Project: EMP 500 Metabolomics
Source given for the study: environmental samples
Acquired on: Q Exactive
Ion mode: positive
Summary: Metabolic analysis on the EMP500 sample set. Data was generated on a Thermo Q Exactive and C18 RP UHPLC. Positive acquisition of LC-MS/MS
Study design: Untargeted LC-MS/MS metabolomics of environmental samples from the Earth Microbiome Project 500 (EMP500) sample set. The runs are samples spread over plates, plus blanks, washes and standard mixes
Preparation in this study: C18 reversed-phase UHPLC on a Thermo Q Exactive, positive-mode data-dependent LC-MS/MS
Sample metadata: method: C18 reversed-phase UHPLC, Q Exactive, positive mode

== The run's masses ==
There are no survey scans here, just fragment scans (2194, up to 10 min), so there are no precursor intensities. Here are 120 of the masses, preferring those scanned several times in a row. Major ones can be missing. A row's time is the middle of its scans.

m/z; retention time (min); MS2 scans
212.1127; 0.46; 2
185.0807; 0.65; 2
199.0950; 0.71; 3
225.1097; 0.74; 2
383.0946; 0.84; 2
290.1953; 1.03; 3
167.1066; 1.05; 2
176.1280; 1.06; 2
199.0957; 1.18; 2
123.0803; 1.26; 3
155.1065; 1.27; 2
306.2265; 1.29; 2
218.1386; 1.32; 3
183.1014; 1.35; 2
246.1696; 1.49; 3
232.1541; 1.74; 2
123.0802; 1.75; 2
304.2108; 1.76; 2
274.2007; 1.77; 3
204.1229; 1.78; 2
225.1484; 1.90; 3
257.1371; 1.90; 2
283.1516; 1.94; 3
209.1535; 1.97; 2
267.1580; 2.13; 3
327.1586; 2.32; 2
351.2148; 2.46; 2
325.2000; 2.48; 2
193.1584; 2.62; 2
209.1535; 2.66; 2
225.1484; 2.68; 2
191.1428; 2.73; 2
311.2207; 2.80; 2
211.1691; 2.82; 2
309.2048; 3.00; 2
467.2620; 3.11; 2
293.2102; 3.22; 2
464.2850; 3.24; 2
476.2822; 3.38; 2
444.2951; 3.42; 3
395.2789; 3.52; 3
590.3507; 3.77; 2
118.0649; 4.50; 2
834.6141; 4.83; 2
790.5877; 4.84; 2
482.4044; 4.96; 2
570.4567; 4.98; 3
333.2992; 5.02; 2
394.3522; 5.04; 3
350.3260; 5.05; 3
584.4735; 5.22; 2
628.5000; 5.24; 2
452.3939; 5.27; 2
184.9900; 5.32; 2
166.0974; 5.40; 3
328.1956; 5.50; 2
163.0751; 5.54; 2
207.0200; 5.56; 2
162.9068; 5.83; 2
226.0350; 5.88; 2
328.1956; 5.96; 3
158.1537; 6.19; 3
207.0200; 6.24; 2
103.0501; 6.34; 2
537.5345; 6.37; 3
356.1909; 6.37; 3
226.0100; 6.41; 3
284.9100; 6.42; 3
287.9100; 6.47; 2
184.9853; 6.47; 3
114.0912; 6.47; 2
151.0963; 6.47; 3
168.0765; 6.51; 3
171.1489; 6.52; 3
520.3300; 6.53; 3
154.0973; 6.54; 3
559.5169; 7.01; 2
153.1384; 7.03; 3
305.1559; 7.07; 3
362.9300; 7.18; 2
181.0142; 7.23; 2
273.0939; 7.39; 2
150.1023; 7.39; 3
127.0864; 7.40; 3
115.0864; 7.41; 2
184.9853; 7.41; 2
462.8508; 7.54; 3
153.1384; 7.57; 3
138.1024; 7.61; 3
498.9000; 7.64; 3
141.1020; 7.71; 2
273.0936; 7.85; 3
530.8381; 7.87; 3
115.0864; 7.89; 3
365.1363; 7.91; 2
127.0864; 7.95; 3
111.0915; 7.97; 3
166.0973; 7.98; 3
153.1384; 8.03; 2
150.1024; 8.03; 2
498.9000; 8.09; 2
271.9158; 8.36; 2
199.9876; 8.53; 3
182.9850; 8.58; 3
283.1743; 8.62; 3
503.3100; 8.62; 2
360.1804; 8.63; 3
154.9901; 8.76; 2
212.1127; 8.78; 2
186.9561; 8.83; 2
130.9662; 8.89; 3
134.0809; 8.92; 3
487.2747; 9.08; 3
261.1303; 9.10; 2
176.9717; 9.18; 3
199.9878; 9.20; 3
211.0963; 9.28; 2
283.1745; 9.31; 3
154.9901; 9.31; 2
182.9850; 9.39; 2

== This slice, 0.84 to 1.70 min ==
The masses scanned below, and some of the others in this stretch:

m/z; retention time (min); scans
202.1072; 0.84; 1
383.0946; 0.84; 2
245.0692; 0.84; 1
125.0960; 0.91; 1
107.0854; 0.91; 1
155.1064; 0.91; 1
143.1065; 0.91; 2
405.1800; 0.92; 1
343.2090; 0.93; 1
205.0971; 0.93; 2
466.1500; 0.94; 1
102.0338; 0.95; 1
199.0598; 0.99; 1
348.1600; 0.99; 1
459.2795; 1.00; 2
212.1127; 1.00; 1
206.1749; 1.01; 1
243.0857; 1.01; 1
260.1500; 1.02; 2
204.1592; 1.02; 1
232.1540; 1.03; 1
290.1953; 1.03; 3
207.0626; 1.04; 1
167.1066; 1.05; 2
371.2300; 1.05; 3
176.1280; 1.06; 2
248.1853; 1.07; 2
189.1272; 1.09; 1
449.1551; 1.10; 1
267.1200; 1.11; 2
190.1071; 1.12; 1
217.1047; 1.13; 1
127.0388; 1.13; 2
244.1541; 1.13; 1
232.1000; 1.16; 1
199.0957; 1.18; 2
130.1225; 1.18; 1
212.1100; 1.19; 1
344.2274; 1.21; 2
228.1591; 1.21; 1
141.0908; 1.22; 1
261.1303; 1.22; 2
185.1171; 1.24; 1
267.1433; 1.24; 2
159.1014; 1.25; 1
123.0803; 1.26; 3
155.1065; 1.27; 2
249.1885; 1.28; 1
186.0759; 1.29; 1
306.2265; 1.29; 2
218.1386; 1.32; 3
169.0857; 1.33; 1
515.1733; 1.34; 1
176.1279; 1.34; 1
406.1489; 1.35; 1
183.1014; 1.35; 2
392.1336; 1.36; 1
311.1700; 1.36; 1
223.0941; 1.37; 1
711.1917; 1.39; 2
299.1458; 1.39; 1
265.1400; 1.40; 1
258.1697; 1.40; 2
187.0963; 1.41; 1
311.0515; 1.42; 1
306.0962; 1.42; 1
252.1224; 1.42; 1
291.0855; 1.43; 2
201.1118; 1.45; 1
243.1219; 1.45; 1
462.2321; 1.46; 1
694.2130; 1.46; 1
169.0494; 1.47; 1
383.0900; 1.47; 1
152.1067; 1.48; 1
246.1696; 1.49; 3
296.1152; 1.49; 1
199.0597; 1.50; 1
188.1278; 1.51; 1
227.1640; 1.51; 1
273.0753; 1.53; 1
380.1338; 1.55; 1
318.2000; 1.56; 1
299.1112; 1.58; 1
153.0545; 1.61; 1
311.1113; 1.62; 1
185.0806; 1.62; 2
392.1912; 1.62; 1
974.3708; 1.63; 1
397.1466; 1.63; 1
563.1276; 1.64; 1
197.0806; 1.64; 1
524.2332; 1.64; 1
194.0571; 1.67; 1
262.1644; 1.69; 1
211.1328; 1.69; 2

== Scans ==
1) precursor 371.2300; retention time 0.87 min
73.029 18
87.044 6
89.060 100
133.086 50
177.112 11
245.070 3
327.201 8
[M+H]+ of C16H34O9; probably Octaethylene glycol, OCCOCCOCCOCCOCCOCCOCCOCCO or a near isomer. Estimated probability 0.77.
Ranked candidates for C16H34O9 [M+H]+: Octaethylene glycol, OCCOCCOCCOCCOCCOCCOCCOCCO: 0.46; something else: 0.54
Assigned peaks: 327.201 = C14H31O8+ loss of C2H4O; 177.112 = C8H17O4+; 133.086 = C6H13O3+; 89.060 = C4H9O2+; 87.044 = C4H7O2+; 73.029 = C3H5O2+

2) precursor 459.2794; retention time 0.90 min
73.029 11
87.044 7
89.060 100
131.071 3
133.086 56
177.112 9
Tentatively decaethylene glycol, OCCOCCOCCOCCOCCOCCOCCOCCOCCOCCO (C20H42O11, [M+H]+). Estimated probability 0.67. Likely class: Organooxygen compounds.
Ranked candidates for C20H42O11 [M+H]+: decaethylene glycol, OCCOCCOCCOCCOCCOCCOCCOCCOCCOCCO: 0.67; something else: 0.33
Assigned peaks: 177.112 = C8H17O4+; 133.086 = C6H13O3+; 89.060 = C4H9O2+; 87.044 = C4H7O2+; 73.029 = C3H5O2+

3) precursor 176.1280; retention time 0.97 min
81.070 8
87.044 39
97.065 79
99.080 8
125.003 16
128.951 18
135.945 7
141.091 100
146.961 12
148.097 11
Likely formula C8H14O3 ([M+NH4]+, ion C8H18NO3+). Estimated probability 0.95.
Ranked candidates for C8H14O3 [M+NH4]+: 5-ethyl-5-[(1R)-1-hydroxyethyl]oxolan-2-one, CCC1(C(C)O)CCC(=O)O1: 0.05; 4-ethyl-5-oxohexanoic acid, CCC(CCC(=O)O)C(C)=O: 0.05; 6-(1-hydroxyethyl)-5-methyloxan-2-one, CC(O)C1OC(=O)CCC1C: 0.04; something else: 0.86
Assigned peaks: 141.091 = C8H13O2+ loss of H2O + NH3; 99.080 = C6H11O+ loss of C2H7NO2; 97.065 = C6H9O+; 87.044 = C4H7O2+ loss of C4H11NO; 81.070 = C6H9+

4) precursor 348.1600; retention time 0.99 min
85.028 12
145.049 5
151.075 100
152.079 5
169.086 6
Fragments with one fitting formula: 85.028 C4H5O2+. Formula candidates: C19H23FNO4+ 0.38.

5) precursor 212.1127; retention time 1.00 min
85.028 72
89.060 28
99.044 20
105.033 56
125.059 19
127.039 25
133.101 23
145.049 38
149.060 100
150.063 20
Ion formula C7H18NO6+; adduct and structure open. Estimated probability 0.98.
Assigned peaks: 145.049 = C6H9O4+; 127.039 = C6H7O3+; 105.033 = C7H5O+; 99.044 = C5H7O2+; 89.060 = C4H9O2+; 85.028 = C4H5O2+

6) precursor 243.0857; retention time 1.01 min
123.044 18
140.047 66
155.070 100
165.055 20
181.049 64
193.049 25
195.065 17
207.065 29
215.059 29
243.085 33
Likely formula C11H14O6 ([M+H]+, ion C11H15O6+). Estimated probability 0.98. Likely class: Organooxygen compounds.
Ranked candidates for C11H14O6 [M+H]+: 2,3-dihydroxy-1-(4-hydroxy-3,5-dimethoxyphenyl)propan-1-one, COc1cc(C(=O)C(O)CO)cc(OC)c1O: 0.48; methyl 2-hydroxy-2-(4-hydroxy-3,5-dimethoxyphenyl)acetate, COC(=O)C(O)c1cc(OC)c(O)c(OC)c1: 0.04; something else: 0.48
Assigned peaks: 243.085 = C11H15O6+ (precursor); 207.065 = C11H11O4+ loss of 2 H2O; 195.065 = C10H11O4+ loss of CH4O2; 193.049 = C10H9O4+; 181.049 = C9H9O4+ loss of C2H6O2; 165.055 = C9H9O3+ loss of C2H6O3; 155.070 = C8H11O3+ loss of C3H4O3; 140.047 = C7H8O3+•; 123.044 = C7H7O2+

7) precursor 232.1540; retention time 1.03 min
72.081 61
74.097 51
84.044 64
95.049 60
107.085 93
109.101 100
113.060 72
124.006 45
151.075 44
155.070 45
Ion formula C11H22NO4+; adduct and structure open. Estimated probability 0.98.
Assigned peaks: 155.070 = C8H11O3+; 151.075 = C9H11O2+; 113.060 = C6H9O2+; 109.101 = C8H13+; 107.085 = C8H11+; 95.049 = C6H7O+; 84.044 = C4H6NO+; 74.097 = C4H12N+; 72.081 = C4H10N+

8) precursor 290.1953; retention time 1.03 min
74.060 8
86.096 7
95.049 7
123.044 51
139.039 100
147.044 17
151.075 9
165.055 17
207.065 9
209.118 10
Ion formula probably C14H28NO5+. This scan alone may not settle the call. Estimated probability 0.82.
Assigned peaks: 209.118 = C12H17O3+; 151.075 = C9H11O2+; 147.044 = C9H7O2+; 139.039 = C7H7O3+; 123.044 = C7H7O2+; 95.049 = C6H7O+; 86.096 = C5H12N+; 74.060 = C3H8NO+

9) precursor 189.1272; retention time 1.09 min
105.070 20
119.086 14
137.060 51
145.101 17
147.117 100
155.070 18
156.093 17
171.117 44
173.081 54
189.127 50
Ion formula probably C13H17O+. Estimated probability 0.78.
Assigned peaks: 189.127 = C13H17O+ (precursor); 171.117 = C13H15+ loss of H2O; 156.093 = C12H12+•; 147.117 = C11H15+ loss of C2H2O; 145.101 = C11H13+ loss of C2H4O; 119.086 = C9H11+ loss of C4H6O; 105.070 = C8H9+ loss of C5H8O

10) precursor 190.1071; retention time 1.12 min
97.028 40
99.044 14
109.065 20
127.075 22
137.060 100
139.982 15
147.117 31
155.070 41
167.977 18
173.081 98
Ion formula C8H16NO4+; adduct and structure open. Estimated probability 1.00.
Assigned peaks: 173.081 = C8H13O4+ loss of NH3; 155.070 = C8H11O3+ loss of H2O + NH3; 137.060 = C8H9O2+ loss of 2 H2O + NH3; 127.075 = C7H11O2+ loss of CH5NO2; 109.065 = C7H9O+; 99.044 = C5H7O2+ loss of C3H9NO2; 97.028 = C5H5O2+

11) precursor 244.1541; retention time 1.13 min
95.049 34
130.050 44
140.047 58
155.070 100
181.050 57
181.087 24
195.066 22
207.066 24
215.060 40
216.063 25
Ion formula probably C12H22NO4+. Estimated probability 0.81.
Assigned peaks: 181.087 = C10H13O3+; 155.070 = C8H11O3+ loss of C4H11NO; 140.047 = C7H8O3+•; 95.049 = C6H7O+

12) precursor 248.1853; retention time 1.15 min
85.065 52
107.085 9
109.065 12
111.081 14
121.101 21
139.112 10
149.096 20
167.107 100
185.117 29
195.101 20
Likely formula C12H22O4 ([M+NH4]+, ion C12H26NO4+). Estimated probability 0.94.
Assigned peaks: 185.117 = C10H17O3+; 167.107 = C10H15O2+; 149.096 = C10H13O+; 139.112 = C9H15O+; 121.101 = C9H13+; 111.081 = C7H11O+; 109.065 = C7H9O+; 107.085 = C8H11+; 85.065 = C5H9O+

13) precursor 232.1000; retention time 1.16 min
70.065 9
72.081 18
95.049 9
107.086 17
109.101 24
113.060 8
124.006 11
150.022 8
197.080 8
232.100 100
Ion formula probably C10H18NO3S+. Estimated probability 0.63.
Assigned peaks: 232.100 = C10H18NO3S+ (precursor); 150.022 = C4H8NO3S+ loss of C6H10; 124.006 = C2H6NO3S+; 113.060 = C6H9O2+; 109.101 = C8H13+; 107.086 = C8H11+; 95.049 = C6H7O+; 72.081 = C4H10N+; 70.065 = C4H8N+

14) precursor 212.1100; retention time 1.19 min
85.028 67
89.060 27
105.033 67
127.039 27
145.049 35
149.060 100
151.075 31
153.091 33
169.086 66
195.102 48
Not annotated.

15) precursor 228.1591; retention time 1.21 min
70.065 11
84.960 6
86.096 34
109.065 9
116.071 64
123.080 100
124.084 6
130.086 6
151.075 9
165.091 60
Ion formula C12H22NO3+; adduct and structure open. Estimated probability 1.00.
Assigned peaks: 165.091 = C10H13O2+; 151.075 = C9H11O2+; 123.080 = C8H11O+; 109.065 = C7H9O+

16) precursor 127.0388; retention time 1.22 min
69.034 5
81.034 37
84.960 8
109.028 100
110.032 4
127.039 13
Ion formula C6H7O3+; adduct and structure open. Estimated probability 1.00.
Assigned peaks: 127.039 = C6H7O3+ (precursor); 109.028 = C6H5O2+ loss of H2O; 81.034 = C5H5O+ loss of CH2O2; 69.034 = C4H5O+ loss of C2H2O2

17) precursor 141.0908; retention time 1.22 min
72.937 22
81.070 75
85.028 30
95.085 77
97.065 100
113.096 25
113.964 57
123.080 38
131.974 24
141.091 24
Ion formula C8H13O2+; adduct and structure open. Estimated probability 0.99.
Assigned peaks: 141.091 = C8H13O2+ (precursor); 123.080 = C8H11O+ loss of H2O; 113.096 = C7H13O+ loss of CO; 97.065 = C6H9O+ loss of C2H4O; 95.085 = C7H11+ loss of CH2O2; 85.028 = C4H5O2+ loss of C4H8; 81.070 = C6H9+ loss of C2H4O2

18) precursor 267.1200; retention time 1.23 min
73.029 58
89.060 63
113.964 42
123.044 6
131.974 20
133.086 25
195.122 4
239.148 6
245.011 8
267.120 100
Ion formula probably C12H20NaO5+. Another ion of the same compound would help confirm this. Estimated probability 0.74.
Assigned peaks: 267.120 = C12H20NaO5+ (precursor); 195.122 = C8H19O5+ loss of C4HNa; 133.086 = C6H13O3+; 123.044 = C7H7O2+; 89.060 = C4H9O2+; 73.029 = C3H5O2+

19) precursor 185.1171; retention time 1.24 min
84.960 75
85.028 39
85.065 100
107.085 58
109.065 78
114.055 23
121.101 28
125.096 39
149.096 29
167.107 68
Ion formula C10H17O3+; adduct and structure open. Estimated probability 0.99.
Assigned peaks: 167.107 = C10H15O2+ loss of H2O; 149.096 = C10H13O+ loss of 2 H2O; 125.096 = C8H13O+ loss of C2H4O2; 121.101 = C9H13+ loss of CH2O2 + H2O; 109.065 = C7H9O+ loss of C3H8O2; 107.085 = C8H11+ loss of C2H6O3; 85.065 = C5H9O+; 85.028 = C4H5O2+

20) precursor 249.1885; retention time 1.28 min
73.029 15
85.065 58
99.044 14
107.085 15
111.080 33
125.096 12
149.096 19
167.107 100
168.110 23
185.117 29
Unassigned.

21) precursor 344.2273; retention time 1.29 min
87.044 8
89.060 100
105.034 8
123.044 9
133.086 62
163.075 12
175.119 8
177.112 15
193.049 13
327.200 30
Best structure, with high confidence: heptaethylene glycol, OCCOCCOCCOCCOCCOCCOCCO (C14H30O8, [M+NH4]+). Estimated probability 0.92. Likely class: Organooxygen compounds.
Ranked candidates for C14H30O8 [M+NH4]+: heptaethylene glycol, OCCOCCOCCOCCOCCOCCOCCO: 0.92; something else: 0.08
Assigned peaks: 327.200 = C14H31O8+ loss of NH3; 177.112 = C8H17O4+ (piece *CCOCCOCCOCCO); 163.075 = C10H11O2+; 133.086 = C6H13O3+ (piece *CCOCCOCCO); 123.044 = C7H7O2+; 105.034 = C7H5O+; 89.060 = C4H9O2+ (piece *CCOCCO); 87.044 = C4H7O2+

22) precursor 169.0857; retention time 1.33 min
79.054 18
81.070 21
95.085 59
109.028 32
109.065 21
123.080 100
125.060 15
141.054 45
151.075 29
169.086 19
Ion formula C9H13O3+; adduct and structure open. Estimated probability 1.00.
Assigned peaks: 169.086 = C9H13O3+ (precursor); 151.075 = C9H11O2+ loss of H2O; 141.054 = C7H9O3+ loss of C2H4; 125.060 = C7H9O2+ loss of C2H4O; 123.080 = C8H11O+ loss of CH2O2; 109.065 = C7H9O+ loss of C2H4O2; 109.028 = C6H5O2+ loss of C3H8O; 95.085 = C7H11+ loss of C2H2O3; 81.070 = C6H9+ loss of C3H4O3; 79.054 = C6H7+ loss of C3H6O3

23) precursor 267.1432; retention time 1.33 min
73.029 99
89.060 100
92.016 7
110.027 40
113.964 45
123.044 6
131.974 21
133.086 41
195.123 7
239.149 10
Likely formula C11H22O7 ([M+H]+, ion C11H23O7+). Estimated probability 0.94.
Ranked candidates for C11H22O7 [M+H]+: O=COCCOCCOCCOCCOCCO (in silico): 0.13; something else: 0.87
Assigned peaks: 239.149 = C10H23O6+ loss of CO; 195.123 = C8H19O5+ loss of C3H4O2; 133.086 = C6H13O3+; 123.044 = C7H7O2+; 89.060 = C4H9O2+; 73.029 = C3H5O2+

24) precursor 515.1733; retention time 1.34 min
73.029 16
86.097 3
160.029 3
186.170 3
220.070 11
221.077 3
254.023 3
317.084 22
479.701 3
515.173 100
Fragments with one fitting formula: 86.097 C5H12N+, 73.029 C3H5O2+. Often a marker: 86.097 (leucine or isoleucine immonium); isomers are possible.

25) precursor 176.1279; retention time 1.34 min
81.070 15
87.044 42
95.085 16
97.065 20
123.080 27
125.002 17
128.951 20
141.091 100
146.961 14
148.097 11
Likely formula C8H14O3 ([M+NH4]+, ion C8H18NO3+). Estimated probability 0.97.
Assigned peaks: 141.091 = C8H13O2+ loss of H2O + NH3; 123.080 = C8H11O+ loss of 2 H2O + NH3; 97.065 = C6H9O+; 95.085 = C7H11+; 87.044 = C4H7O2+ loss of C4H11NO; 81.070 = C6H9+

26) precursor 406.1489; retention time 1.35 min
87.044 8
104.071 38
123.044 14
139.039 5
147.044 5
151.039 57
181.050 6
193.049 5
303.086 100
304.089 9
Likely formula C20H23NO8 ([M+H]+, ion C20H24NO8+). Estimated probability 0.95. Likely class: Flavonoids.
Ranked candidates for C20H23NO8 [M+H]+: O=C(O)CCCNCc1c(O)cc(O)c2c1OC(c1ccc(O)c(O)c1)C(O)C2 (in silico): 0.20; something else: 0.80
Assigned peaks: 303.086 = C16H15O6+; 193.049 = C10H9O4+; 181.050 = C9H9O4+; 151.039 = C8H7O3+; 147.044 = C9H7O2+; 139.039 = C7H7O3+; 123.044 = C7H7O2+; 104.071 = C4H10NO2+; 87.044 = C4H7O2+

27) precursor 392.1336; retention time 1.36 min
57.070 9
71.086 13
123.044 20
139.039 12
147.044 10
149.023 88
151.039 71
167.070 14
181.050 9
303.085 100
Likely formula C19H18O8 ([M+NH4]+, ion C19H22NO8+). Estimated probability 0.88.
Assigned peaks: 303.085 = C16H15O6+ loss of C3H7NO2; 181.050 = C9H9O4+; 167.070 = C9H11O3+; 151.039 = C8H7O3+; 149.023 = C8H5O3+; 147.044 = C9H7O2+; 139.039 = C7H7O3+; 123.044 = C7H7O2+; 71.086 = C5H11+; 57.070 = C4H9+

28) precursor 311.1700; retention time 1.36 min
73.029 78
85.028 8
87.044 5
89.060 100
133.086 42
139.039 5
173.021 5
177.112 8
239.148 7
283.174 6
Likely formula C13H26O8 ([M+H]+, ion C13H27O8+). Estimated probability 0.97. Likely class: Carboxylic acids and derivatives.
Ranked candidates for C13H26O8 [M+H]+: O=COCCOCCOCCOCCOCCOCCO: 0.57; O=C(O)CCOCCOCCOCCOCCOCCO: 0.03; something else: 0.40
Assigned peaks: 283.174 = C12H27O7+ loss of CO; 239.148 = C10H23O6+ loss of C3H4O2; 177.112 = C8H17O4+; 139.039 = C7H7O3+; 133.086 = C6H13O3+; 89.060 = C4H9O2+; 87.044 = C4H7O2+; 85.028 = C4H5O2+; 73.029 = C3H5O2+

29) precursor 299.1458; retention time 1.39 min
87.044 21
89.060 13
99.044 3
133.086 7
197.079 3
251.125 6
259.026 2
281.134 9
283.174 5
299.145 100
Likely formula C13H24O6 ([M+Na]+, ion C13H24NaO6+). This scan alone may not settle the call. Estimated probability 0.81.
Assigned peaks: 299.145 = C13H24NaO6+ (precursor); 251.125 = C12H20NaO4+ loss of CH4O2; 197.079 = C8H14NaO4+; 133.086 = C6H13O3+; 99.044 = C5H7O2+; 89.060 = C4H9O2+; 87.044 = C4H7O2+

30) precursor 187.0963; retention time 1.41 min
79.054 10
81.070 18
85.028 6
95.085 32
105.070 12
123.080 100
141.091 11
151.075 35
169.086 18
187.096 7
Ion formula C9H15O4+; adduct and structure open. Estimated probability 1.00.
Assigned peaks: 187.096 = C9H15O4+ (precursor); 169.086 = C9H13O3+ loss of H2O; 151.075 = C9H11O2+ loss of 2 H2O; 141.091 = C8H13O2+ loss of CH2O2; 123.080 = C8H11O+ loss of CH2O2 + H2O; 105.070 = C8H9+; 95.085 = C7H11+ loss of C2H4O4; 85.028 = C4H5O2+; 81.070 = C6H9+; 79.054 = C6H7+

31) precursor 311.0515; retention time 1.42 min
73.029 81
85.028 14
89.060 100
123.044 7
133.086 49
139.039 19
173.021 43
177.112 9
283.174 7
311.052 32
Ion formula C15H12NaO6+; adduct and structure open. Another ion of the same compound would help confirm this. Estimated probability 0.96.
Assigned peaks: 311.052 = C15H12NaO6+ (precursor); 173.021 = C8H6NaO3+; 139.039 = C7H7O3+; 123.044 = C7H7O2+; 85.028 = C4H5O2+; 73.029 = C3H5O2+

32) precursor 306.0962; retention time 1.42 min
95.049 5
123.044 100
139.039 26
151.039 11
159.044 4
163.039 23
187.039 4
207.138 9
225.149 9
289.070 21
Likely formula C15H12O6 ([M+NH4]+, ion C15H16NO6+). Estimated probability 0.71.
Assigned peaks: 289.070 = C15H13O6+ loss of NH3; 187.039 = C11H7O3+; 163.039 = C9H7O3+; 159.044 = C10H7O2+; 151.039 = C8H7O3+; 139.039 = C7H7O3+; 123.044 = C7H7O2+; 95.049 = C6H7O+

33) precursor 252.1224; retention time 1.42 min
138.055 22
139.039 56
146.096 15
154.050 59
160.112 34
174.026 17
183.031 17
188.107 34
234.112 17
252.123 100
Likely formula C13H17NO4 ([M+H]+, ion C13H18NO4+). Estimated probability 0.84.
Ranked candidates for C13H17NO4 [M+H]+: Paraphaeosphaeride B, CCCCCC1OC2=C(C(=O)N=C2)C(=O)C1(C)O: 0.08; CCC(C)=CC=C1C=C(C(=O)O)NC(C(=O)O)C1: 0.03; something else: 0.89
Assigned peaks: 252.123 = C13H18NO4+ (precursor); 234.112 = C13H16NO3+ loss of H2O; 188.107 = C12H14NO+ loss of CH2O2 + H2O; 160.112 = C11H14N+ loss of C2H4O4; 154.050 = C7H8NO3+ loss of C6H10O; 146.096 = C10H12N+; 139.039 = C7H7O3+; 138.055 = C7H8NO2+

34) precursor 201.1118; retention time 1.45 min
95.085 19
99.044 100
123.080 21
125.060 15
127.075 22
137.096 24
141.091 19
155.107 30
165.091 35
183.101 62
Likely formula C10H16O4 ([M+H]+, ion C10H17O4+). Estimated probability 0.91.
Ranked candidates for C10H16O4 [M+H]+: 6,9-dioxo-decanoic acid, CC(=O)CCC(=O)CCCCC(=O)O: 0.31; something else: 0.69
Assigned peaks: 183.101 = C10H15O3+ loss of H2O; 165.091 = C10H13O2+ loss of 2 H2O; 155.107 = C9H15O2+ loss of CH2O2; 141.091 = C8H13O2+ loss of C2H4O2; 137.096 = C9H13O+ loss of CH2O2 + H2O; 127.075 = C7H11O2+ loss of C3H6O2; 125.060 = C7H9O2+ loss of C3H8O2; 123.080 = C8H11O+ loss of C2H6O3; 99.044 = C5H7O2+; 95.085 = C7H11+

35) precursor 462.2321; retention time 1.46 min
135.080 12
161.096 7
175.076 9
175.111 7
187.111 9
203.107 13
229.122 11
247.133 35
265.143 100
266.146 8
Likely formula C21H32O10 ([M+NH4]+, ion C21H36NO10+). Estimated probability 0.99. Likely class: Prenol lipids.
Ranked candidates for C21H32O10 [M+NH4]+: dihydrophaseic acid 4-O-glucoside, CC(C=CC1(O)C2(C)COC1(C)CC(OC1OC(CO)C(O)C(O)C1O)C2)=CC(=O)O: 0.28; CC1C2(OC3OC(CO)C(O)C(O)C3O)CC34CC(=O)OC3(CC(O)C4C)C1(C)CO2: 0.05; something else: 0.67
Assigned peaks: 265.143 = C15H21O4+; 247.133 = C15H19O3+; 229.122 = C15H17O2+; 203.107 = C13H15O2+; 187.111 = C13H15O+; 175.111 = C12H15O+; 175.076 = C11H11O2+; 161.096 = C11H13O+; 135.080 = C9H11O+

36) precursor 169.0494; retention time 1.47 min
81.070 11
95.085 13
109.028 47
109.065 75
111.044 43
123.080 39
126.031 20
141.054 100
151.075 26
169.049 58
Ion formula C8H9O4+; adduct and structure open. Estimated probability 1.00.
Assigned peaks: 169.049 = C8H9O4+ (precursor); 141.054 = C7H9O3+ loss of CO; 126.031 = C6H6O3+•; 111.044 = C6H7O2+ loss of C2H2O2; 109.028 = C6H5O2+ loss of C2H4O2; 81.070 = C6H9+ loss of C2O4

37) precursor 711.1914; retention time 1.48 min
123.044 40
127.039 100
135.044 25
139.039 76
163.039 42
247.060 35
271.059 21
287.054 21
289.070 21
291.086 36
Likely formula C35H34O16 ([M+H]+, ion C35H35O16+). Estimated probability 0.97. Likely class: Flavonoids.
Ranked candidates for C35H34O16 [M+H]+: Oc1cc(O)c2c(c1)OC(c1ccc(O)c(O)c1)C(OC1OCC(O)C(O)C1O)C2c1c(O)cc(O)c2c1OC(c1ccc(O)c(O)c1)C(O)C2 (in silico): 0.16; Oc1cc(O)c2c(c1)OC(c1ccc(O)c(O)c1)C(O)C2c1c(OC2OCC(O)C(O)C2O)cc(O)c2c1OC(c1ccc(O)c(O)c1)C(O)C2: 0.06; something else: 0.78
Assigned peaks: 291.086 = C15H15O6+; 289.070 = C15H13O6+; 287.054 = C15H11O6+; 271.059 = C15H11O5+; 247.060 = C13H11O5+; 163.039 = C9H7O3+; 139.039 = C7H7O3+; 135.044 = C8H7O2+; 127.039 = C6H7O3+; 123.044 = C7H7O2+

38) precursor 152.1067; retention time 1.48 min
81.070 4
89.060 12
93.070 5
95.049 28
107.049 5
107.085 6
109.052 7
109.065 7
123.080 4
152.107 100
Likely formula C9H13NO ([M+H]+, ion C9H14NO+). Estimated probability 0.91.
Assigned peaks: 152.107 = C9H14NO+ (precursor); 123.080 = C8H11O+ loss of CH3N; 109.065 = C7H9O+ loss of C2H5N; 109.052 = C6H7NO+•; 107.085 = C8H11+ loss of CH3NO; 107.049 = C7H7O+ loss of C2H7N; 95.049 = C6H7O+ loss of C3H7N; 93.070 = C7H9+ loss of C2H5NO; 81.070 = C6H9+ loss of C3H5NO

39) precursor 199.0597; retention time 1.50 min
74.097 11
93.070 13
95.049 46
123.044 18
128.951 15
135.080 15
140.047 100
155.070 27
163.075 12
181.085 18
Likely formula C9H10O5 ([M+H]+, ion C9H11O5+). Estimated probability 0.95. Likely class: Benzene and substituted derivatives.
Assigned peaks: 155.070 = C8H11O3+ loss of CO2; 140.047 = C7H8O3+•; 123.044 = C7H7O2+ loss of C2H4O3; 95.049 = C6H7O+; 93.070 = C7H9+

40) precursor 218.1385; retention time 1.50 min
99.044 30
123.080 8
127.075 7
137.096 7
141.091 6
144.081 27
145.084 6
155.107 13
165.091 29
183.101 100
Ion formula C10H20NO4+; adduct and structure open. Estimated probability 1.00.
Assigned peaks: 183.101 = C10H15O3+ loss of H2O + NH3; 165.091 = C10H13O2+ loss of 2 H2O + NH3; 155.107 = C9H15O2+ loss of CH5NO2; 141.091 = C8H13O2+ loss of C2H7NO2; 137.096 = C9H13O+; 127.075 = C7H11O2+ loss of C3H9NO2; 123.080 = C8H11O+; 99.044 = C5H7O2+

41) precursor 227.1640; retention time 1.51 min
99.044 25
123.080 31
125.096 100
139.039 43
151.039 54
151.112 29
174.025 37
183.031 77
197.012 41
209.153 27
Likely formula C13H22O3 ([M+H]+, ion C13H23O3+). Estimated probability 0.98.
Assigned peaks: 209.153 = C13H21O2+ loss of H2O; 151.112 = C10H15O+ loss of C3H8O2; 125.096 = C8H13O+; 123.080 = C8H11O+; 99.044 = C5H7O2+

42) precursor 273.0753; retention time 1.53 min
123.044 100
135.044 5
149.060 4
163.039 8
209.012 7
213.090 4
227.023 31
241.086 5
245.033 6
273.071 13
Ion formula C15H13O5+; adduct and structure open. Estimated probability 0.97.
Assigned peaks: 163.039 = C9H7O3+; 149.060 = C9H9O2+; 135.044 = C8H7O2+; 123.044 = C7H7O2+

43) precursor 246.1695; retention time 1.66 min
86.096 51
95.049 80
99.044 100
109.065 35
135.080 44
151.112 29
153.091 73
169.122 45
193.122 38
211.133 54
Ion formula C12H24NO4+; adduct and structure open. Estimated probability 1.00.
Assigned peaks: 211.133 = C12H19O3+ loss of H2O + NH3; 193.122 = C12H17O2+ loss of 2 H2O + NH3; 169.122 = C10H17O2+ loss of C2H7NO2; 153.091 = C9H13O2+; 151.112 = C10H15O+; 135.080 = C9H11O+; 109.065 = C7H9O+; 99.044 = C5H7O2+; 95.049 = C6H7O+

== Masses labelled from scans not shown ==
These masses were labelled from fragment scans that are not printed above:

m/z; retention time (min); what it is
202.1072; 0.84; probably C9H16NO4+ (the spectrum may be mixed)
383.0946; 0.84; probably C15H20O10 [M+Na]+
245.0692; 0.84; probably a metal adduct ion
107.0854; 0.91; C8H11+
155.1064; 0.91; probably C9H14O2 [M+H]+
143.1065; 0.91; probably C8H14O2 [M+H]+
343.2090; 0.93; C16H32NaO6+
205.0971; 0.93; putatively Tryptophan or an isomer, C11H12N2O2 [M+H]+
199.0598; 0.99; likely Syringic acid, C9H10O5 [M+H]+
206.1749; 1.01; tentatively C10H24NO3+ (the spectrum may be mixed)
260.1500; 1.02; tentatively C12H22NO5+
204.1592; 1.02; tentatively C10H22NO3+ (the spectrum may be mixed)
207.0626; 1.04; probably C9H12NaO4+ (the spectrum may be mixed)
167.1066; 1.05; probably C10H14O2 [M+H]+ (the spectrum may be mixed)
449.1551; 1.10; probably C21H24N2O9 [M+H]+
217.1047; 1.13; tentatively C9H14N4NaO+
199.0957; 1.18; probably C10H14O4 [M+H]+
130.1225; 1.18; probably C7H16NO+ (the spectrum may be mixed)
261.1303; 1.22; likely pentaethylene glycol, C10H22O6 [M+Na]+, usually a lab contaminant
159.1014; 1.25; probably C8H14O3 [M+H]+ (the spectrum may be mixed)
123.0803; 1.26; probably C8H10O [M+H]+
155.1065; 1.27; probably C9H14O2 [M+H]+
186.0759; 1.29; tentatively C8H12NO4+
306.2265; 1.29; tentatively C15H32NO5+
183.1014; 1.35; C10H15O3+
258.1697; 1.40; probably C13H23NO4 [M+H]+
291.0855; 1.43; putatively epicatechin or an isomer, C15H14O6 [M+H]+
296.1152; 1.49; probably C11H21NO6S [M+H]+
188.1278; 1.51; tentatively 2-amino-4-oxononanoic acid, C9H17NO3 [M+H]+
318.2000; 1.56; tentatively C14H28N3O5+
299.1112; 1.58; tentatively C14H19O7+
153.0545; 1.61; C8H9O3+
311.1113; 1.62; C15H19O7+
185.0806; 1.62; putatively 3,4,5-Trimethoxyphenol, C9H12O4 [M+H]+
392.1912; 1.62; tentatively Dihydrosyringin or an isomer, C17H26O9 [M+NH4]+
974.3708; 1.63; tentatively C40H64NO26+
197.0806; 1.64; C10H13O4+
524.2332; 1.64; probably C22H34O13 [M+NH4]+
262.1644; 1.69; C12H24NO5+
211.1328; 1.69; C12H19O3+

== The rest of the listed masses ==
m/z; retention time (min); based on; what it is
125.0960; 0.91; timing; probably [M+H-H2O]+ of the molecule that gives 143.1065 (C8H14O2)
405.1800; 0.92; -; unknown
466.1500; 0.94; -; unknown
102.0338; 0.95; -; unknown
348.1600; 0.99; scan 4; unknown
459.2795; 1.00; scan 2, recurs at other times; tentatively decaethylene glycol, C20H42O11 [M+H]+, usually a lab contaminant (perhaps background, or a peak's tail)
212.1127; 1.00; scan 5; C7H18NO6+
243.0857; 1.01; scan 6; probably C11H14O6 [M+H]+
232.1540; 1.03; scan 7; C11H22NO4+
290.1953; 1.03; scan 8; tentatively C14H28NO5+
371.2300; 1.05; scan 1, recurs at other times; likely Octaethylene glycol or an isomer, C16H34O9 [M+H]+, usually a lab contaminant (perhaps background, or a peak's tail)
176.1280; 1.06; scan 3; probably C8H14O3 [M+NH4]+
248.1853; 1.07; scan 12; probably C12H22O4 [M+NH4]+
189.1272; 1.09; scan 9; tentatively C13H17O+
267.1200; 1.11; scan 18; tentatively C12H20NaO5+
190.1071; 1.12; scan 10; C8H16NO4+
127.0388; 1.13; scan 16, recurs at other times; C6H7O3+ (perhaps background, or a peak's tail)
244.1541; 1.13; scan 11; tentatively C12H22NO4+
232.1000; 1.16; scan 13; tentatively C10H18NO3S+
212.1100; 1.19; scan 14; unknown
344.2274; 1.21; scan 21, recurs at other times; heptaethylene glycol, C14H30O8 [M+NH4]+, usually a lab contaminant (perhaps background, or a peak's tail)
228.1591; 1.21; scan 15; C12H22NO3+
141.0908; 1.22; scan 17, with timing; probably [M+H-H2O]+ of the molecule that gives 159.1014 (C8H14O3)
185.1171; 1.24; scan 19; C10H17O3+
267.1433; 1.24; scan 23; probably C11H22O7 [M+H]+
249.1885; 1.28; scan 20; unknown
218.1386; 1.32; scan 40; C10H20NO4+
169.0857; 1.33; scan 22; C9H13O3+
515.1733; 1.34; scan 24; unknown
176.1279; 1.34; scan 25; probably C8H14O3 [M+NH4]+
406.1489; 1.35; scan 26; probably C20H23NO8 [M+H]+
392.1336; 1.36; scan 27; probably C19H18O8 [M+NH4]+
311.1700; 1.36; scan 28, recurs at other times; probably C13H26O8 [M+H]+ (perhaps background, or a peak's tail)
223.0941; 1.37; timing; probably [M+Na]+ of the molecule that gives 201.1118 (C10H16O4)
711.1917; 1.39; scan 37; probably C35H34O16 [M+H]+
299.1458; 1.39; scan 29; probably C13H24O6 [M+Na]+
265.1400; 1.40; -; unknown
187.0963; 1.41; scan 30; C9H15O4+
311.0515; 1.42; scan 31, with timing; probably [M+Na]+ of the molecule that gives 306.0962 (C15H12O6)
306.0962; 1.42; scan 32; probably C15H12O6 [M+NH4]+
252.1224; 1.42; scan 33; probably C13H17NO4 [M+H]+
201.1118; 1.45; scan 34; probably C10H16O4 [M+H]+
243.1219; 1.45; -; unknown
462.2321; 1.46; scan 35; probably C21H32O10 [M+NH4]+
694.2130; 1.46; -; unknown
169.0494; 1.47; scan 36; C8H9O4+
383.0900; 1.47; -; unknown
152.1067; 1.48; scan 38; probably C9H13NO [M+H]+
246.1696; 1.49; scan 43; C12H24NO4+
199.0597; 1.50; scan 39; probably C9H10O5 [M+H]+
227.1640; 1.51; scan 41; probably C13H22O3 [M+H]+
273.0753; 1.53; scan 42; C15H13O5+
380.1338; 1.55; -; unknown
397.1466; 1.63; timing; probably [M+Na]+ of the molecule that gives 392.1912 (tentatively Dihydrosyringin or an isomer)
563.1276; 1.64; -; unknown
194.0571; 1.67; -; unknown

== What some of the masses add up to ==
- At 0.91 min, 2 masses probably come from one molecule, C8H14O2: 143.1065 [M+H]+ and 125.0960 [M+H-H2O]+.
- At 1.25 min, 2 masses probably come from one molecule, C8H14O3: 159.1014 [M+H]+ and 141.0908 [M+H-H2O]+.
- At 1.42 min, 2 masses probably come from one molecule, C15H12O6: 306.0962 [M+NH4]+ and 311.0515 [M+Na]+.
- At 1.45 min, 2 masses probably come from one molecule, C10H16O4: 201.1118 [M+H]+ and 223.0941 [M+Na]+.
- At 1.62 min, 2 masses probably come from one molecule, tentatively Dihydrosyringin or an isomer (C17H26O9): 392.1912 [M+NH4]+ and 397.1466 [M+Na]+.